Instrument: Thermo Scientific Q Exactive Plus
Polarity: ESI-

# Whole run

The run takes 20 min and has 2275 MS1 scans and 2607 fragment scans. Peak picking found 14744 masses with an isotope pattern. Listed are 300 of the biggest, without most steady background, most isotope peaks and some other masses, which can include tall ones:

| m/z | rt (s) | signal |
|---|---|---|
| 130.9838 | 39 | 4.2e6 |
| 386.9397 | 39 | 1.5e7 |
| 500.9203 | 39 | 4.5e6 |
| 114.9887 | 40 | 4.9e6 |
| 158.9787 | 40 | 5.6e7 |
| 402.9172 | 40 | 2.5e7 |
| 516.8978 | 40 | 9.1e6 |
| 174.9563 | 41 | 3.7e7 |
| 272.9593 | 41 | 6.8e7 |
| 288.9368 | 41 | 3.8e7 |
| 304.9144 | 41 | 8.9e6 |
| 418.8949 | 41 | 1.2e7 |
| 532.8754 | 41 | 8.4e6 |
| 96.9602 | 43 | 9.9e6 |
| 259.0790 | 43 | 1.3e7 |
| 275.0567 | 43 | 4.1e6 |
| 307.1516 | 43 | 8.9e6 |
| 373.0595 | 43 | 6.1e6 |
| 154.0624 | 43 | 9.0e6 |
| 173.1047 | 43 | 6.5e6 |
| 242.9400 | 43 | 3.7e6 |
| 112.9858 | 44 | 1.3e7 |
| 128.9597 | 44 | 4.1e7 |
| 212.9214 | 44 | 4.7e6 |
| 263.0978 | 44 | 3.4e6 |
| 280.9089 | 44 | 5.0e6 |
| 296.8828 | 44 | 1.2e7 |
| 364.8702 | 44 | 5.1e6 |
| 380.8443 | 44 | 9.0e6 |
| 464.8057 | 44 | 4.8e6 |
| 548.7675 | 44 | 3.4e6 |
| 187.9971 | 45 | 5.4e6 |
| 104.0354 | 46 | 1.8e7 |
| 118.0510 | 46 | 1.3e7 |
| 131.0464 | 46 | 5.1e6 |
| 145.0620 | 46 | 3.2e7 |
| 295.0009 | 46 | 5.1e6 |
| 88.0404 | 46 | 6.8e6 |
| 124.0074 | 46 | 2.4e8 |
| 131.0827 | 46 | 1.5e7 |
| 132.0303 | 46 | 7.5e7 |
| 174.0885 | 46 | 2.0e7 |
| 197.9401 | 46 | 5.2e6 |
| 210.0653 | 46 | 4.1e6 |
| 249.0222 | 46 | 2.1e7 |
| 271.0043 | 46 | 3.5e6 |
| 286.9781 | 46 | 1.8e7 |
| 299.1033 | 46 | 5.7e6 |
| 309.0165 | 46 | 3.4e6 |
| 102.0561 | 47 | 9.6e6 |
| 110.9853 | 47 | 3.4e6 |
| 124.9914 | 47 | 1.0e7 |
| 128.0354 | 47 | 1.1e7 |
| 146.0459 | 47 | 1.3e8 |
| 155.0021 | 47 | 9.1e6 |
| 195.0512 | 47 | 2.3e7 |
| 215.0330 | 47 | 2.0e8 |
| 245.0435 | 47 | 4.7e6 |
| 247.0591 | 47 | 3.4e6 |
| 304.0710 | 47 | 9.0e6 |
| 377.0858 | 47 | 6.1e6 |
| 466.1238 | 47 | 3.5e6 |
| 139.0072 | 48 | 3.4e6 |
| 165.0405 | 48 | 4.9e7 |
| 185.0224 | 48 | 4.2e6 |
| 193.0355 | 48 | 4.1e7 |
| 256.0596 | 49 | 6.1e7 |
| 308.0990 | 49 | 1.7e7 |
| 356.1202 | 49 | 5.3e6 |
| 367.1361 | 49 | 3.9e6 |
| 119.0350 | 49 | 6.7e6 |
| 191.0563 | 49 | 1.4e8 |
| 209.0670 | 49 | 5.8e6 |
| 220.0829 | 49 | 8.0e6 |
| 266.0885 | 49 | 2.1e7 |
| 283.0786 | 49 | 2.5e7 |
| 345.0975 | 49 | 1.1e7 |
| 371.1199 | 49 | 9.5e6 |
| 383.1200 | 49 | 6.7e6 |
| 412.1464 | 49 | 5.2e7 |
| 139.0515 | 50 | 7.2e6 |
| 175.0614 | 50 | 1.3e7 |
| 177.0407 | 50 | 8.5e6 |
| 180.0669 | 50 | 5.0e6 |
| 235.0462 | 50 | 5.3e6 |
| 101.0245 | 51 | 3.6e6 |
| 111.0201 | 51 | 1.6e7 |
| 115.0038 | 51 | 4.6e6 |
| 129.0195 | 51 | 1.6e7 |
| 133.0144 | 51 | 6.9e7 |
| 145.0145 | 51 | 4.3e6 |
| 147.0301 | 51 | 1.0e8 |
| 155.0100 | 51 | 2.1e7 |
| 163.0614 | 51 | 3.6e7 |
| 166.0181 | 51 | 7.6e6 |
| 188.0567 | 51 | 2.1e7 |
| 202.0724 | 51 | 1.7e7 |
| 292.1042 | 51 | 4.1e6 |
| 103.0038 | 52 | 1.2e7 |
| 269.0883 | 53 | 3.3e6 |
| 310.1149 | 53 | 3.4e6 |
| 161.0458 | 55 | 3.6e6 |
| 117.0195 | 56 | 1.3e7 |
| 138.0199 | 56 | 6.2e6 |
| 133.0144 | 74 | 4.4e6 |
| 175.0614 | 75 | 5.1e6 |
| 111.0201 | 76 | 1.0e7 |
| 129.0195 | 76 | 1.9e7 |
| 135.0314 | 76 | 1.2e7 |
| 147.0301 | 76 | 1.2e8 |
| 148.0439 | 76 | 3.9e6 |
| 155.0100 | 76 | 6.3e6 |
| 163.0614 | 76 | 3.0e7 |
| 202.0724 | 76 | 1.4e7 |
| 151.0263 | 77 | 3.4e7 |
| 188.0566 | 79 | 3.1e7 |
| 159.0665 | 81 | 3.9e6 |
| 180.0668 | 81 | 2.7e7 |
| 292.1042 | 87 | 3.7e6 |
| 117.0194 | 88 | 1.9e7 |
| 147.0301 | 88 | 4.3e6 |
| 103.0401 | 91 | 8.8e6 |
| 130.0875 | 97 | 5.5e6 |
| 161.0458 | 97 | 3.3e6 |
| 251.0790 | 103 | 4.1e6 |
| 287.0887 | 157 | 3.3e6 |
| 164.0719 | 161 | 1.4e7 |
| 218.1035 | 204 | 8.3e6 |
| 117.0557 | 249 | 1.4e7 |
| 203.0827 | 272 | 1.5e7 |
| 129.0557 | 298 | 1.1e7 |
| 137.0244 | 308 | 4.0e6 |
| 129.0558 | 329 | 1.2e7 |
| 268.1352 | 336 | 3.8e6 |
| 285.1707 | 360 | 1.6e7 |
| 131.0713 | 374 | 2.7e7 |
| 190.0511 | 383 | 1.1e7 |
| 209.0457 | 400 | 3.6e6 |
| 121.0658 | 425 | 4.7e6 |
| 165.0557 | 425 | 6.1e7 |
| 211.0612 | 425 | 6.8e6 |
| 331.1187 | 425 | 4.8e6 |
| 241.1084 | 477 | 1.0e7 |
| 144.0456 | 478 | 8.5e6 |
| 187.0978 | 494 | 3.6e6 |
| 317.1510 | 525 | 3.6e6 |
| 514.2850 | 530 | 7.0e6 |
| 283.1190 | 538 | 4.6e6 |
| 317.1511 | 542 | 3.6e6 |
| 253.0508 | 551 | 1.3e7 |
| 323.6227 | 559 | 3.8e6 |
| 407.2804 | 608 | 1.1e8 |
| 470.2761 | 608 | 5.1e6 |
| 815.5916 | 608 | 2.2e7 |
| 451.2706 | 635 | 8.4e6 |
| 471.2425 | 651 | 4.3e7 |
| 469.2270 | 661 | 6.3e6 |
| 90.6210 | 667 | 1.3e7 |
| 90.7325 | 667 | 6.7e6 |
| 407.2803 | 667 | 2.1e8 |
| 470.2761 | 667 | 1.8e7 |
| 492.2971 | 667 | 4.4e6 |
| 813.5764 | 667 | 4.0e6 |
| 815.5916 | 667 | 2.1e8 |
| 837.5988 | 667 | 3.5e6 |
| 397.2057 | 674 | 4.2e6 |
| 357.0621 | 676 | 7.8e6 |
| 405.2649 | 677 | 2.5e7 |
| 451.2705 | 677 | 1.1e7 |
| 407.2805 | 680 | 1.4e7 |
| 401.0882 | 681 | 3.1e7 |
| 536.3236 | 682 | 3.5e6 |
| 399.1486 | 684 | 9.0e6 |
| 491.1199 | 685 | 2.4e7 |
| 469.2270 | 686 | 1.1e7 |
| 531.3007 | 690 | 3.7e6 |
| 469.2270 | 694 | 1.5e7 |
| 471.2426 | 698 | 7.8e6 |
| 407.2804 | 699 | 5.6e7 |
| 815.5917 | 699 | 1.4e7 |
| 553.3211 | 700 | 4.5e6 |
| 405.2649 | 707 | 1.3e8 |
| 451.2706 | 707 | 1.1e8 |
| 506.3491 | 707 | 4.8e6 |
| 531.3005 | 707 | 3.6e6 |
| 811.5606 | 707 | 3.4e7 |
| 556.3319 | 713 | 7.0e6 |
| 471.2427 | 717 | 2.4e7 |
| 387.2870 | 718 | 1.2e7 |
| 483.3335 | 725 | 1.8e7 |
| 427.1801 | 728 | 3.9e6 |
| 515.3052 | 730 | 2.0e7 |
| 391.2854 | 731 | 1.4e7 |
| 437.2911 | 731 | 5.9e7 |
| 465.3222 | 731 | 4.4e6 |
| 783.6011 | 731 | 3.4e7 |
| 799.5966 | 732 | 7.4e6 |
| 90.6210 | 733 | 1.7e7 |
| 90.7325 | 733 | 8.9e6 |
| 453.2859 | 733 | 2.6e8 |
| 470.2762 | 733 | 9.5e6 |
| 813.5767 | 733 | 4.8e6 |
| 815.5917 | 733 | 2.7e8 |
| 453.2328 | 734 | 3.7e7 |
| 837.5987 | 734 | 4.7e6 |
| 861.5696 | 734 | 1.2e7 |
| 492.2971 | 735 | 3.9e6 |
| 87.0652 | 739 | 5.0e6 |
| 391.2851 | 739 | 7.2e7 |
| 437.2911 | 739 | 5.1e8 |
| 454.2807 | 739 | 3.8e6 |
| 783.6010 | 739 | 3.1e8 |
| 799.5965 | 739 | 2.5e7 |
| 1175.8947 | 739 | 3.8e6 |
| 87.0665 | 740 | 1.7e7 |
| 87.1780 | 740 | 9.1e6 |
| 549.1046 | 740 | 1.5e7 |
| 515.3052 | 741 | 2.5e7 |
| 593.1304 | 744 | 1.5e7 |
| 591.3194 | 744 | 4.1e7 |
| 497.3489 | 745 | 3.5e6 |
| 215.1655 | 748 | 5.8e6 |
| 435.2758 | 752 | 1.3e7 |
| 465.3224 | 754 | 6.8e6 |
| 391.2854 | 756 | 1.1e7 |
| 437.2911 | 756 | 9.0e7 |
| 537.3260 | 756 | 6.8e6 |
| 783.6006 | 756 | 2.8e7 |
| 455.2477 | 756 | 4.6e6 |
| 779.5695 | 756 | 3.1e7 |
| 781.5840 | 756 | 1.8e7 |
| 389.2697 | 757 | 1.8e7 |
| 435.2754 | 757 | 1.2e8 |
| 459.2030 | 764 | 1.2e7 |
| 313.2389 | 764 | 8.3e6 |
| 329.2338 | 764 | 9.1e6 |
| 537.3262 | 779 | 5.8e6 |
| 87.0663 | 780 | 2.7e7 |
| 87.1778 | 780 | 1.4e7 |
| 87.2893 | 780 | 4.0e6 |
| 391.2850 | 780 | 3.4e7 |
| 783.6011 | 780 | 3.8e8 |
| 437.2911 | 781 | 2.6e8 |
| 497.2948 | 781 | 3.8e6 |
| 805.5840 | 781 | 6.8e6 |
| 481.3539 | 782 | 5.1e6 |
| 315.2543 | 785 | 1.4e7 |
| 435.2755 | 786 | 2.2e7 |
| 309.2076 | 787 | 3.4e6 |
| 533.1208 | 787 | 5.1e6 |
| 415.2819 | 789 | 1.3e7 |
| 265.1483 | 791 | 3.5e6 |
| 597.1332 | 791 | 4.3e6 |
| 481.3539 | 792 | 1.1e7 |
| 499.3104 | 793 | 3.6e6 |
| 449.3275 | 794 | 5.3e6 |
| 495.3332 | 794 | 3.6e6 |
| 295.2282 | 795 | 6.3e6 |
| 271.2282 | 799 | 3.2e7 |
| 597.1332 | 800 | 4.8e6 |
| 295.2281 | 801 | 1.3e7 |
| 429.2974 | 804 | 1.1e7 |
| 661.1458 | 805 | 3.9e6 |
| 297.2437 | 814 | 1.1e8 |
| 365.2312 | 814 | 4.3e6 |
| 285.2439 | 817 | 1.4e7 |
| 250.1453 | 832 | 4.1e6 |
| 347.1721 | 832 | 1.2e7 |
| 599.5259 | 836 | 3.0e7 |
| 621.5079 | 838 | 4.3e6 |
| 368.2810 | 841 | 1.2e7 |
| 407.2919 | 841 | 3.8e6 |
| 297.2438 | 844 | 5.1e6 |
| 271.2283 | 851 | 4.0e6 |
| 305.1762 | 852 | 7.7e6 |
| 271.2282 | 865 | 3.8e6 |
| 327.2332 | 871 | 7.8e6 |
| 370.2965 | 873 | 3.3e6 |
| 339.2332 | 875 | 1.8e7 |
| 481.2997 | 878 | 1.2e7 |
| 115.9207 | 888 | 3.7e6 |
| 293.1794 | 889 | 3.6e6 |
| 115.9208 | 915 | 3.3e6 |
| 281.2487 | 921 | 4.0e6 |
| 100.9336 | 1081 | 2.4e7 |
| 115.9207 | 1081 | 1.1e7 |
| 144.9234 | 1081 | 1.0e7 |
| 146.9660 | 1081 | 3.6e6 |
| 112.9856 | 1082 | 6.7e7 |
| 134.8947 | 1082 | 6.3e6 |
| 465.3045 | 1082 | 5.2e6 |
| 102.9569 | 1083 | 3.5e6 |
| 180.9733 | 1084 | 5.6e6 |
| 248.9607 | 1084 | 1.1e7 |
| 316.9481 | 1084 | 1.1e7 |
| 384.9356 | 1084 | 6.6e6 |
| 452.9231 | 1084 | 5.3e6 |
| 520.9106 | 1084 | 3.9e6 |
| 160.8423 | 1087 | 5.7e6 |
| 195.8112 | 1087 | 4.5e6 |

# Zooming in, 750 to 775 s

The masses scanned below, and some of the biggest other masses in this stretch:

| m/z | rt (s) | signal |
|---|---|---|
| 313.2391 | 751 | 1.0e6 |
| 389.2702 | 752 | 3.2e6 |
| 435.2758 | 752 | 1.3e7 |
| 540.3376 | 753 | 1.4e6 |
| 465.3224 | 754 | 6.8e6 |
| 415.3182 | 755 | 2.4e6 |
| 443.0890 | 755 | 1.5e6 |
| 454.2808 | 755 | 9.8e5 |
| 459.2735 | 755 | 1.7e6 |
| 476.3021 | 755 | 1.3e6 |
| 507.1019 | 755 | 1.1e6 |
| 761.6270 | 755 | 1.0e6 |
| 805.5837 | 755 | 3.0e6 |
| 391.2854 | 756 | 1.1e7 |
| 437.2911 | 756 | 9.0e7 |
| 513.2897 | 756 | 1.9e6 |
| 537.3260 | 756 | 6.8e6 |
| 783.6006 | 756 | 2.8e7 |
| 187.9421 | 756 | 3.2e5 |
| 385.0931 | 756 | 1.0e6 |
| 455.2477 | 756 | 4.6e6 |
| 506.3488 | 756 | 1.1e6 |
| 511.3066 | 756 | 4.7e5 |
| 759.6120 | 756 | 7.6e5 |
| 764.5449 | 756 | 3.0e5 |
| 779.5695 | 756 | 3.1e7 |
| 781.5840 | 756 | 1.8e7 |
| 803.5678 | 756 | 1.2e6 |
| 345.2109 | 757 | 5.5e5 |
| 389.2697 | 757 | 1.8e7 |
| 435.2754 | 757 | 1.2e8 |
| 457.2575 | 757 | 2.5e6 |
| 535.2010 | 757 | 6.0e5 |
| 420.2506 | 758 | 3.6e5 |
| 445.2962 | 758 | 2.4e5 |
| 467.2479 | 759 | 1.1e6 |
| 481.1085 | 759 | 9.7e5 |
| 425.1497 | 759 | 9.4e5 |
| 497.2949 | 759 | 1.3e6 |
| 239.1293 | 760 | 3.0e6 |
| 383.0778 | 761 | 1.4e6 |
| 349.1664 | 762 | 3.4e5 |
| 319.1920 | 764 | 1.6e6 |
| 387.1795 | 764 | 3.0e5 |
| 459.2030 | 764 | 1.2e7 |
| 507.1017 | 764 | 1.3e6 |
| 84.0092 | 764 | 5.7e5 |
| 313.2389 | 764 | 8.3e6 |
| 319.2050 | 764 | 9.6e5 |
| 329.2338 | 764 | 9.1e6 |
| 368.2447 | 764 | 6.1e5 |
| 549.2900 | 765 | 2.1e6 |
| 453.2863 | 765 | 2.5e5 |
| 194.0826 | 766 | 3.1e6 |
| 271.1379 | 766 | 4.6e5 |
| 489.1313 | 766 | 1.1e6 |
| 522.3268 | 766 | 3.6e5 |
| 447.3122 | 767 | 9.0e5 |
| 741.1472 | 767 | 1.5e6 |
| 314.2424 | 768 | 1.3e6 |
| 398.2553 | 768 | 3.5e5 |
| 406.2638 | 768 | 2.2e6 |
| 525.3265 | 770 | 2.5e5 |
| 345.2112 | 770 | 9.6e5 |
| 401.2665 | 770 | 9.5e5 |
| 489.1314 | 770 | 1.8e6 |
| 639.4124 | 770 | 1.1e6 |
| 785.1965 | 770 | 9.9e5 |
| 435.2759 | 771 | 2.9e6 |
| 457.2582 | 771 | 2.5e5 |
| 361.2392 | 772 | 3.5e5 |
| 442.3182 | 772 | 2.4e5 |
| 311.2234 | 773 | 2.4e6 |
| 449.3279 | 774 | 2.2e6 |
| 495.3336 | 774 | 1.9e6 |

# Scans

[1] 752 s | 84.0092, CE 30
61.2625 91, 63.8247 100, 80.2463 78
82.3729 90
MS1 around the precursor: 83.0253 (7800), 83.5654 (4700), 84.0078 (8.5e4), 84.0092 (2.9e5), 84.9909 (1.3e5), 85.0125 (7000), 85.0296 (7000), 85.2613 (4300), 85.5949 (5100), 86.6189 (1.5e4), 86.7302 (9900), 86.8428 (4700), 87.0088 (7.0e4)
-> Tentative composition C3H2NO2-. A better scan would help confirm this. Some main peaks are unassigned, so the spectrum may be mixed.

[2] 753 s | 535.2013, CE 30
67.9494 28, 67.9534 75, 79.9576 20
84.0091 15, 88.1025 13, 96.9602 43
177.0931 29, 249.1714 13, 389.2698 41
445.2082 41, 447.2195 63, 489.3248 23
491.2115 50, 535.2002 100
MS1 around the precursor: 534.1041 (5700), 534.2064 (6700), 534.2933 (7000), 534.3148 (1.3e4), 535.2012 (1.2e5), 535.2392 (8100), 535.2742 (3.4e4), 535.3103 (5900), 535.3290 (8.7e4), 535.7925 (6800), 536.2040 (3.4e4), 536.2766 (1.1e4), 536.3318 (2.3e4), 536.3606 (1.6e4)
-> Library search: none. No confident formula. Losses from the precursor: CO2 to 491.2115. The spectrum may be mixed.

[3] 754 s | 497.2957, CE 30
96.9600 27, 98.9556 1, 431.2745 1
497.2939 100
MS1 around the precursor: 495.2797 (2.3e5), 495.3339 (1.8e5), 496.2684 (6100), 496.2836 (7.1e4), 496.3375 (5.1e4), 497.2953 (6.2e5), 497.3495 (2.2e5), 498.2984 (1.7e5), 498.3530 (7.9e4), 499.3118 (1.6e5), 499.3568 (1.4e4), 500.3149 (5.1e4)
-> Tentative composition C27H45O6S-. A better scan would help confirm this. Confidence 0.74.
Possible structures for C27H46O6S [M-H]- (probability): CC(C)CCCC(CO)C1CCC2C3CC=C4C(O)C(OS(=O)(=O)O)CCC4(C)C3CCC12C, p=5%; CC(C)C(CCC(C)C1CCC2C3C(O)CC4CC(=O)CCC4(C)C3CCC12C)OS(=O)(=O)O (in silico), p=4%; CC(C)CCCC(COS(=O)(=O)O)C1CCC2C3CC=C4C(O)C(O)CCC4(C)C3CCC12C, p=3%; not listed, p=88%
Annotated peaks: 96.9600 = HO4S-; 497.2939 = C27H45O6S- precursor

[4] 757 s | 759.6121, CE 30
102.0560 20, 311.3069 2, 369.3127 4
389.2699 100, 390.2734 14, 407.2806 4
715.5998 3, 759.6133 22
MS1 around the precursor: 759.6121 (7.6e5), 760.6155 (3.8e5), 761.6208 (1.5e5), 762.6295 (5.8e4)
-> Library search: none. Formula candidates: C42H83N2O9-, score 0.50. Top candidate: [M+CH3COO]- of C40H80N2O7. Under C42H83N2O9-: peaks explained: 407.2806 C24H39O5-, 389.2699 C24H37O4-, 102.0560 C4H8NO2-.

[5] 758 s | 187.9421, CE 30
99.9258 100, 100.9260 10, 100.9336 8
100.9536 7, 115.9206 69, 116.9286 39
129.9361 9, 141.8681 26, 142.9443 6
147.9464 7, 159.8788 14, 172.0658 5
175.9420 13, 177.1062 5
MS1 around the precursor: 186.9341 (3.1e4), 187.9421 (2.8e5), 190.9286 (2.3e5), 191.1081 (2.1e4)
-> Likely inorganic or metal-containing ion. Confidence 0.80.

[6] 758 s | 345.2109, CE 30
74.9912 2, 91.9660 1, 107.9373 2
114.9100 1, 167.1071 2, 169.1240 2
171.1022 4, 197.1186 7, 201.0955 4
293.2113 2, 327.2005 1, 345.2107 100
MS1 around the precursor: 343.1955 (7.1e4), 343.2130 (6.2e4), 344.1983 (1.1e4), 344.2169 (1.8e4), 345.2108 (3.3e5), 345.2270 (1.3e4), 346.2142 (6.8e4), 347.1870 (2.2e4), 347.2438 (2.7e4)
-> Likely formula C18H34O4S ([M-H]-, ion C18H33O4S-). Confidence 0.94. Class: Fatty Acyls.
Annotated peaks: 74.9912 = C2H3OS-; 167.1071 = C10H15O2-; 169.1240 = C10H17O2-; 171.1022 = C9H15O3-; 197.1186 = C11H17O3-; 201.0955 = C10H17O2S-; 293.2113 = C18H29O3-; 327.2005 = C18H31O3S-; 345.2107 = C18H33O4S- precursor

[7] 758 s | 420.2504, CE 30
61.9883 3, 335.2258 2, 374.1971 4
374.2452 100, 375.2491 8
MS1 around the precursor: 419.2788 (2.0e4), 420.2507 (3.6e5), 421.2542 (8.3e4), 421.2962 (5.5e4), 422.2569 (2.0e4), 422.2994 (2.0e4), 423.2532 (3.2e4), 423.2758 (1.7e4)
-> Tentative composition C22H34N3O5-. Confidence 0.66.
Annotated peaks: 374.2452 = C21H32N3O3-

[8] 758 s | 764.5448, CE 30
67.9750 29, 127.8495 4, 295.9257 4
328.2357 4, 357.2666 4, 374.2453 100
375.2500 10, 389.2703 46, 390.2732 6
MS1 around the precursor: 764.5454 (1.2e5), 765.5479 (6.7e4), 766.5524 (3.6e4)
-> [M+CH3COO]- of C38H76NO8P; a weak lead is PE-NMe(16:0/16:0), CCCCCCCCCCCCCCCC(=O)OCC(COP(=O)(O)OCCNC)OC(=O)CCCCCCCCCCCCCCC or something close to it. Confidence 0.63.
Annotated peaks: 374.2453 = C23H34O4-•; 389.2703 = C24H37O4-

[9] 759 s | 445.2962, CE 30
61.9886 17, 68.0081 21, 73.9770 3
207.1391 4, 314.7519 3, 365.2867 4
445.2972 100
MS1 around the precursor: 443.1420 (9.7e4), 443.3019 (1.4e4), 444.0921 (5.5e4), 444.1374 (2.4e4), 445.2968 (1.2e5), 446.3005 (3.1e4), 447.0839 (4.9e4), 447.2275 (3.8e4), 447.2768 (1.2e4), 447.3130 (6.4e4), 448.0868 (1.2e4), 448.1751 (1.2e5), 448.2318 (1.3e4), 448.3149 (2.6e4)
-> Tentative composition C27H41O5-. A better scan would help confirm this.

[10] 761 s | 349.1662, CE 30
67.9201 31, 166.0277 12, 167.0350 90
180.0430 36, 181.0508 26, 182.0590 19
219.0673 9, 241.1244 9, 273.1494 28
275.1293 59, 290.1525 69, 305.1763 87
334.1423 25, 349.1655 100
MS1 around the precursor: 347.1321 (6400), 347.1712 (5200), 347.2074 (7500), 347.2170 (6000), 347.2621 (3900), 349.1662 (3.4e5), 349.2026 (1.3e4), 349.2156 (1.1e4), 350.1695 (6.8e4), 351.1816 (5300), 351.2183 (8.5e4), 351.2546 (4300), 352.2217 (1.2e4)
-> Ion formula C19H25O6-; adduct and structure open. Confidence 1.00. Class: Prenol lipids.
Annotated peaks: 166.0277 = C8H6O4-•; 167.0350 = C8H7O4-; 180.0430 = C9H8O4-•; 181.0508 = C9H9O4-; 182.0590 = C9H10O4-•; 273.1494 = C17H21O3-; 275.1293 = C16H19O4-; 290.1525 = C17H22O4-•; 305.1763 = C18H25O4-; 334.1423 = C18H22O6-•; 349.1655 = C19H25O6- precursor

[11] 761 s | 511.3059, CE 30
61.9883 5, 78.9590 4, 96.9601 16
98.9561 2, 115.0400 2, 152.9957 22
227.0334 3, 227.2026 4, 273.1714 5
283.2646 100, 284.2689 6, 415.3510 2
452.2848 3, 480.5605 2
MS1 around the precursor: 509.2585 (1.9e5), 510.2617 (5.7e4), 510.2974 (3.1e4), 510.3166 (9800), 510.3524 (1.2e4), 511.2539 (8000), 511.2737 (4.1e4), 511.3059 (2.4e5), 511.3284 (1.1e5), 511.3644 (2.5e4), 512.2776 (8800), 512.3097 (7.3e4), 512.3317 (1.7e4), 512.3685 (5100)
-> [M-H]- of LPG 18:0, C24H49O9P (rule-based lipid annotation). The spectrum gives chain length, not branching or attachment site.
Annotated peaks: 152.9957 = C3H6O5P-; 227.2026 = C14H27O2-; 273.1714 = C14H25O5-; 283.2646 = C18H35O2-

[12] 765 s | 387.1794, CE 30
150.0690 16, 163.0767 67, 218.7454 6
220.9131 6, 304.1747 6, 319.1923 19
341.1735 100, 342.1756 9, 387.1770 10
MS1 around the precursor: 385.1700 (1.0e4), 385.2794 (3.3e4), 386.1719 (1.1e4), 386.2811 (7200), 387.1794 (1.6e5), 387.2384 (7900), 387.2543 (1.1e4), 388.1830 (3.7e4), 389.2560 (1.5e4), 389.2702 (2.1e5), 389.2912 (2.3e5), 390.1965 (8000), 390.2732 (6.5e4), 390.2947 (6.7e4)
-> Ion formula C20H28NaO6-; adduct and structure open. Another ion of the same compound would help confirm this. Confidence 0.98.
Annotated peaks: 150.0690 = C9H10O2-•; 163.0767 = C10H11O2-; 319.1923 = C19H27O4-; 341.1735 = C19H26NaO4-; 387.1770 = C20H28NaO6- precursor

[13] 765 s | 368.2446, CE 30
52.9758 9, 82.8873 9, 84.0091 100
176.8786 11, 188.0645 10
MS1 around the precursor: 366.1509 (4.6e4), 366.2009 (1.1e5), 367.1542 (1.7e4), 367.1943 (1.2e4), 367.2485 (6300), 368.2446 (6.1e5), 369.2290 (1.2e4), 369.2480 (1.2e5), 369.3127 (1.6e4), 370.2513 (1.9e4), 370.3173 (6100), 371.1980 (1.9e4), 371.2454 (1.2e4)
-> Tentative composition C20H34NO5-. Confidence 0.80.
Annotated peaks: 84.0091 = C3H2NO2-

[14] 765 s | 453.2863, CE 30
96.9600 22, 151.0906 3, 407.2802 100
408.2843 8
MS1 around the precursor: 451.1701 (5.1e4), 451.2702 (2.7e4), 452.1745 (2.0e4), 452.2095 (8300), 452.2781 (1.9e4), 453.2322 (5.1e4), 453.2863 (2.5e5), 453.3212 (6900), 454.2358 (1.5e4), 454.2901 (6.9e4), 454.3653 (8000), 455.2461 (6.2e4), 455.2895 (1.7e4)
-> Ion formula C25H41O7-; adduct and structure open. Confidence 0.99. Class: Steroids and steroid derivatives.
Annotated peaks: 407.2802 = C24H39O5-

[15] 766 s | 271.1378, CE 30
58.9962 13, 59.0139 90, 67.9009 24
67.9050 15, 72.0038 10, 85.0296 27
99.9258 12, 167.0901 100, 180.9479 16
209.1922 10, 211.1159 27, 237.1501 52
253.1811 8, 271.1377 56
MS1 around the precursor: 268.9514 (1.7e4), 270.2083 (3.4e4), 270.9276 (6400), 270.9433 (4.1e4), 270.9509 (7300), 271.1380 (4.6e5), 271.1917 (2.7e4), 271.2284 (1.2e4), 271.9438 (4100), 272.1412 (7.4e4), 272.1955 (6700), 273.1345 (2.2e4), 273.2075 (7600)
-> Formula only (level 4): ion C14H23O3S-; adduct uncertain.
Annotated peaks: 58.9962 = C2H3S-; 59.0139 = C2H3O2-; 85.0296 = C4H5O2-; 167.0901 = C10H15S-; 211.1159 = C12H19OS-; 237.1501 = C14H21O3-; 271.1377 = C14H23O3S- precursor

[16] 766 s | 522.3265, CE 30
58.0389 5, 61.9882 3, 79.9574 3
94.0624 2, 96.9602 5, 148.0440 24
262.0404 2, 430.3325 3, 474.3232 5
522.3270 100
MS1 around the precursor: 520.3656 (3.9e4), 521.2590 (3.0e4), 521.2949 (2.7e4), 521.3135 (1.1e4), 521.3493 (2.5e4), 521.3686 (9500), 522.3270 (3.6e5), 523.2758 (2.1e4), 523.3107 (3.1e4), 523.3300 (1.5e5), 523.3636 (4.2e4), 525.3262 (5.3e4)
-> Ion formula C29H48NO5S-; adduct and structure open. Confidence 1.00. Class: Steroids and steroid derivatives.
Annotated peaks: 96.9602 = HO4S-; 148.0440 = C5H10NO2S-; 430.3325 = C27H44NO3-; 474.3232 = C28H44NO5-; 522.3270 = C29H48NO5S- precursor

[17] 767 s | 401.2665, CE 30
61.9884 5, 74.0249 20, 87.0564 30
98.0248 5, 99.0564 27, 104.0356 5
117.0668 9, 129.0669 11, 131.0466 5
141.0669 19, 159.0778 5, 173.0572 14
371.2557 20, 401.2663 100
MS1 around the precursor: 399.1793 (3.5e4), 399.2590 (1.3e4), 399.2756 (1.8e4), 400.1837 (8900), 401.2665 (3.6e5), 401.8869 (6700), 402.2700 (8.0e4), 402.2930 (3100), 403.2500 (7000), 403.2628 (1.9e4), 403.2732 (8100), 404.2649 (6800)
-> Ion formula C20H37N2O6-; adduct and structure open. Confidence 1.00. Class: Carboxylic acids and derivatives.
Annotated peaks: 74.0249 = C2H4NO2-; 87.0564 = C3H7N2O-; 98.0248 = C4H4NO2-; 99.0564 = C4H7N2O-; 104.0356 = C3H6NO3-; 117.0668 = C4H9N2O2-; 129.0669 = C5H9N2O2-; 131.0466 = C4H7N2O3-; 141.0669 = C6H9N2O2-; 159.0778 = C6H11N2O3-; 173.0572 = C6H9N2O4-; 371.2557 = C19H35N2O5-; 401.2663 = C20H37N2O6- precursor

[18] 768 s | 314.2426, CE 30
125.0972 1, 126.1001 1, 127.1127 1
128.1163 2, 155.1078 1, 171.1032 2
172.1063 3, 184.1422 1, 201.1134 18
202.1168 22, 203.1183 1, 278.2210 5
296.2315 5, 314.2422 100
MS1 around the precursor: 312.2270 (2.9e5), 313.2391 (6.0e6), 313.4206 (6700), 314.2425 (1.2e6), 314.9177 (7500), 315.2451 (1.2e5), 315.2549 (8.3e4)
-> Tentative composition C18H33O4-. What was isolated is the M+1 isotope of that ion.

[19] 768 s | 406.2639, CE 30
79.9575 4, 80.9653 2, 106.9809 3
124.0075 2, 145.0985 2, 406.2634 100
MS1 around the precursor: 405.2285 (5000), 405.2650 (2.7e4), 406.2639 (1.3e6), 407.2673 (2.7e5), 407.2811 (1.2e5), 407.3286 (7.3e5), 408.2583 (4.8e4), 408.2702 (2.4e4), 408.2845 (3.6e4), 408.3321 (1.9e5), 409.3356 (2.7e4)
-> Likely formula C20H41NO5S ([M-H]-, ion C20H40NO5S-). Confidence 0.98. Class: Fatty Acyls.
Possible structures for C20H41NO5S [M-H]- (probability): CCCCCCC(O)CCCCCCCCCCC(=O)NCCS(=O)(=O)O (in silico), p=5%; CCCCCCCCC(O)CCCCCCCCC(=O)NCCS(=O)(=O)O (in silico), p=3%; CCCCCCCCCC(O)CCCCCCCC(=O)NCCS(=O)(=O)O (in silico), p=3%; not listed, p=89%
Annotated peaks: 80.9653 = HO3S-; 106.9809 = C2H3O3S-; 124.0075 = C2H6NO3S-; 406.2634 = C20H40NO5S- precursor

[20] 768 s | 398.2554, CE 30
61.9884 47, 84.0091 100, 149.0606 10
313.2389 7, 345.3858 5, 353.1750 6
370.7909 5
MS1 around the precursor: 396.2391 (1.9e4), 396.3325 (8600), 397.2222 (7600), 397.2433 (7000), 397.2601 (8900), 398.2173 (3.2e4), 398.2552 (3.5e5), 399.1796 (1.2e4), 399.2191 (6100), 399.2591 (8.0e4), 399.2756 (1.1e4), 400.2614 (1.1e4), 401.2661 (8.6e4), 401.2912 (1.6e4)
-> Precursor ion composition C21H36NO6-; no structure assigned.
Annotated peaks: 84.0091 = C3H2NO2-; 149.0606 = C9H9O2-; 313.2389 = C18H33O4-

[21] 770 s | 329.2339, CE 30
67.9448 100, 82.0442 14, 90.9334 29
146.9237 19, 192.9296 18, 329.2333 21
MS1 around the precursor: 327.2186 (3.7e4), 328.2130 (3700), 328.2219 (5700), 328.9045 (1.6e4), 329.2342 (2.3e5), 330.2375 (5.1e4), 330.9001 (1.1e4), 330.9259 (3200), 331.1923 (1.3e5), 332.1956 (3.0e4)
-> Tentative composition C18H33O5-. Another ion of the same compound would help confirm this. Some main peaks are unassigned, so the spectrum may be mixed.

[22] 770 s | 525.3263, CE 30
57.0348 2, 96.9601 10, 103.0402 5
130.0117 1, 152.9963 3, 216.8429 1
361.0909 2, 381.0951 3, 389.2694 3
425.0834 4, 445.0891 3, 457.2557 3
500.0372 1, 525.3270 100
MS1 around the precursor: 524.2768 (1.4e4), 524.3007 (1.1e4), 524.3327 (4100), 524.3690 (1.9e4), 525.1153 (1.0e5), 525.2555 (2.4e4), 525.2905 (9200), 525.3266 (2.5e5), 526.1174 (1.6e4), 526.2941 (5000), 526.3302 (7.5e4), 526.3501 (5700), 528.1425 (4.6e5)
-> Tentative composition C29H49O6S-.

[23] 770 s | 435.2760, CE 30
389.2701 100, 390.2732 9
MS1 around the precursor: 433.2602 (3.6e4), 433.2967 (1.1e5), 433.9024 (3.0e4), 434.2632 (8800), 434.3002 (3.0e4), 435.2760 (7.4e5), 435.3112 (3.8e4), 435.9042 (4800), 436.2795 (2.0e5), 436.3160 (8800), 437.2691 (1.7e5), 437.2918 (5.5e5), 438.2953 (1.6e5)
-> Ion formula C25H39O6-; adduct and structure open. Confidence 1.00. Class: Steroids and steroid derivatives.
Annotated peaks: 389.2701 = C24H37O4-

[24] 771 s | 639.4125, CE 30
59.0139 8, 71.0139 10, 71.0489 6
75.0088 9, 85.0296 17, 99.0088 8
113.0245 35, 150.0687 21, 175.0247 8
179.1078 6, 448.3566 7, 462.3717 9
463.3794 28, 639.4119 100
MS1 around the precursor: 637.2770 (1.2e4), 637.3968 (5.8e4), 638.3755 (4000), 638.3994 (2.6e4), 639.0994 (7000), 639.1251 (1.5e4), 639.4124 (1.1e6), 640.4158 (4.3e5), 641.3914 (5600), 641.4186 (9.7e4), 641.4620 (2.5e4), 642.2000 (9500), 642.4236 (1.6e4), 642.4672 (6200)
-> Ion formula C35H59O10-; adduct and structure open. Confidence 0.98.
Annotated peaks: 59.0139 = C2H3O2-; 71.0139 = C3H3O2-; 75.0088 = C2H3O3-; 85.0296 = C4H5O2-; 99.0088 = C4H3O3-; 113.0245 = C5H5O3-; 150.0687 = C9H10O2-•; 175.0247 = C6H7O6-; 179.1078 = C11H15O2-; 448.3566 = C28H48O4-•; 462.3717 = C29H50O4-•; 463.3794 = C29H51O4-; 639.4119 = C35H59O10- precursor

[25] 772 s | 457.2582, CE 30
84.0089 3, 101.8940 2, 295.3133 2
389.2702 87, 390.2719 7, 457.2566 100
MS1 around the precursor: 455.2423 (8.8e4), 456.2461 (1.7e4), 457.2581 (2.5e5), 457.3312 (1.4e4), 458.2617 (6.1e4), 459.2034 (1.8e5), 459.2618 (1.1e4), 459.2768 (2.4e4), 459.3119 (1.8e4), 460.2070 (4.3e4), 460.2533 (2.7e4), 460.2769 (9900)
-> Ion formula C25H38NaO6-; adduct and structure open. Another ion of the same compound would help confirm this. Confidence 0.92.
Annotated peaks: 389.2702 = C24H37O4-; 457.2566 = C25H38NaO6- precursor

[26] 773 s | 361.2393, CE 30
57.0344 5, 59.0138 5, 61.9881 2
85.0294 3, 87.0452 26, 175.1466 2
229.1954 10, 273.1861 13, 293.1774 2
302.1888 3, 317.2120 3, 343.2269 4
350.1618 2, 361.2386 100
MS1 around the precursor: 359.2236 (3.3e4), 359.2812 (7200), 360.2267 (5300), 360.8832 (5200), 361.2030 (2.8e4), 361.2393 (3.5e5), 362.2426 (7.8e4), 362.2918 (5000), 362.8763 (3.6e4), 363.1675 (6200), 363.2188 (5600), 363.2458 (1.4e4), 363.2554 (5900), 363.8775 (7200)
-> Ion formula C22H33O4-; adduct and structure open. Confidence 0.99. Class: Fatty Acyls.
Annotated peaks: 57.0344 = C3H5O-; 59.0138 = C2H3O2-; 85.0294 = C4H5O2-; 87.0452 = C4H7O2-; 229.1954 = C17H25-; 273.1861 = C18H25O2-; 302.1888 = C19H26O3-•; 317.2120 = C20H29O3-; 343.2269 = C22H31O3-; 361.2386 = C22H33O4- precursor

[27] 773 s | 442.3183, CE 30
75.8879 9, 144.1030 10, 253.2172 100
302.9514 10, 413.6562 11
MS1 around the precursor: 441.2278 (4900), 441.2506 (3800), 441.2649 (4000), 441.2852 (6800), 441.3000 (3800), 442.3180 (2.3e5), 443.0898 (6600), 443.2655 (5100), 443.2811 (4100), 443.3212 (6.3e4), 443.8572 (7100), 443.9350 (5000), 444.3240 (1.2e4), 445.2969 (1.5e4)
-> Tentative composition C24H44NO6-. Confidence 0.86. Class: Fatty Acyls.
Annotated peaks: 144.1030 = C7H14NO2-; 253.2172 = C16H29O2-

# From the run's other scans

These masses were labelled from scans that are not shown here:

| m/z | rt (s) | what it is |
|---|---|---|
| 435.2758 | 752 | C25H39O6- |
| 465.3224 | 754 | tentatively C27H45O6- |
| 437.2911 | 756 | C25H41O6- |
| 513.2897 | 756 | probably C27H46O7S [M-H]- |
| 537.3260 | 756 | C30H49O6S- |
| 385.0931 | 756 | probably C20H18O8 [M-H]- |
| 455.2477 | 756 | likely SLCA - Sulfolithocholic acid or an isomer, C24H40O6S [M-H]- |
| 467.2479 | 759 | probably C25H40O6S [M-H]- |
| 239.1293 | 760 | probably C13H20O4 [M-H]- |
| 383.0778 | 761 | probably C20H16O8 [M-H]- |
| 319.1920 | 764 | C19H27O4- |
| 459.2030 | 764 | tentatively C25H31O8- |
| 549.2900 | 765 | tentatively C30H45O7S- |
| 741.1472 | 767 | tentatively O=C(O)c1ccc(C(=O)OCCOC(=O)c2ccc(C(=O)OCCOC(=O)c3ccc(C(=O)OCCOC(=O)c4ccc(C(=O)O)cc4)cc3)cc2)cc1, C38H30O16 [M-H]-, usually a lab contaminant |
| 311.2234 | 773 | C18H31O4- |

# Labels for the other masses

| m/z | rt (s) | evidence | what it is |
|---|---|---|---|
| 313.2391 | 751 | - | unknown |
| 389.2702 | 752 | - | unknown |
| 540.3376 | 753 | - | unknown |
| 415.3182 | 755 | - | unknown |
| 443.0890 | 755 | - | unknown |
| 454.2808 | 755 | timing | probably [M+NO3]- of the molecule that gives 437.2911 (C24H40O4) |
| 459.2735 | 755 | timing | probably [M-H+HCOONa]- of the molecule that gives 437.2911 (C24H40O4) |
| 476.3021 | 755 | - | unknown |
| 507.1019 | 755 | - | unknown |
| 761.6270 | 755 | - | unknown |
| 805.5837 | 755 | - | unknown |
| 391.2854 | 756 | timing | probably [M-H]- of the molecule that gives 437.2911 (C24H40O4) |
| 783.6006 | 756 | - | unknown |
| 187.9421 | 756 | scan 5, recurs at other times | probably an inorganic or metal-containing ion (perhaps background, or a peak's tail) |
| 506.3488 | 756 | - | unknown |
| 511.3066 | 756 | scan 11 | LPG 18:0, C24H49O9P [M-H]- |
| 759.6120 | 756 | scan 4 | unknown |
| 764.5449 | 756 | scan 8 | tentatively PE-NMe(16:0/16:0) or an isomer, C38H76NO8P [M+CH3COO]- |
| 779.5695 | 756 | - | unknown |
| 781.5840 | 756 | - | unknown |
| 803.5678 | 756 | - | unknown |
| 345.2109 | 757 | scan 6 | probably C18H34O4S [M-H]- |
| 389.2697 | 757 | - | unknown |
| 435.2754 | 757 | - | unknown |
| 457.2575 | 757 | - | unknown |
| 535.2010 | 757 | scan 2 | unknown |
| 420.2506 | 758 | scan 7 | tentatively C22H34N3O5- |
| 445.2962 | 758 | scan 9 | tentatively C27H41O5- |
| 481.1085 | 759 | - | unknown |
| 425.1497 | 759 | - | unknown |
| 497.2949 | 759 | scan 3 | tentatively C27H45O6S- |
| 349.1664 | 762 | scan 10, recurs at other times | C19H25O6- (perhaps background, or a peak's tail) |
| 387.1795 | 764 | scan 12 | probably C20H28NaO6- |
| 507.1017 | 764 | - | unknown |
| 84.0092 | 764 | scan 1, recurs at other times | tentatively C3H2NO2- (the spectrum may be mixed) (perhaps background, or a peak's tail) |
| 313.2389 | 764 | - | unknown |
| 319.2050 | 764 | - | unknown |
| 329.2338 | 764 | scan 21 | tentatively C18H33O5- (the spectrum may be mixed) |
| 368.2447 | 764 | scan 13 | tentatively C20H34NO5- |
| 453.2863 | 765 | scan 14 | C25H41O7- |
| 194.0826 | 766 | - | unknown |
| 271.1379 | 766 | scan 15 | C14H23O3S- |
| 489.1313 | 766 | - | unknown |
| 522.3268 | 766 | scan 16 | C29H48NO5S- |
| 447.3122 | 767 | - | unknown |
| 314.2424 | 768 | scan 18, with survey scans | probably an isotope peak of 313.2390 |
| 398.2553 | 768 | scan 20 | C21H36NO6- |
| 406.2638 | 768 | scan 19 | probably C20H41NO5S [M-H]- |
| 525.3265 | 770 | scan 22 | tentatively C29H49O6S- |
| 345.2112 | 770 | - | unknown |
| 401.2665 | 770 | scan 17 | C20H37N2O6- |
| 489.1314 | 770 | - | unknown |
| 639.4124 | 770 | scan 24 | C35H59O10- |
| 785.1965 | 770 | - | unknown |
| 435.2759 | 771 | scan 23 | C25H39O6- |
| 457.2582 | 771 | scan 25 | probably C25H38NaO6- |
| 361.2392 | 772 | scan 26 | C22H33O4- |
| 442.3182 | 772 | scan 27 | tentatively C24H44NO6- |
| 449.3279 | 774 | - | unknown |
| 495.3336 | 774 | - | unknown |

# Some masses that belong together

- At 756 s, 4 masses probably come from one molecule, C24H40O4: 437.2911 [M+HCOO]-, 391.2854 [M-H]-, 454.2808 [M+NO3]- and 459.2735 [M-H+HCOONa]-.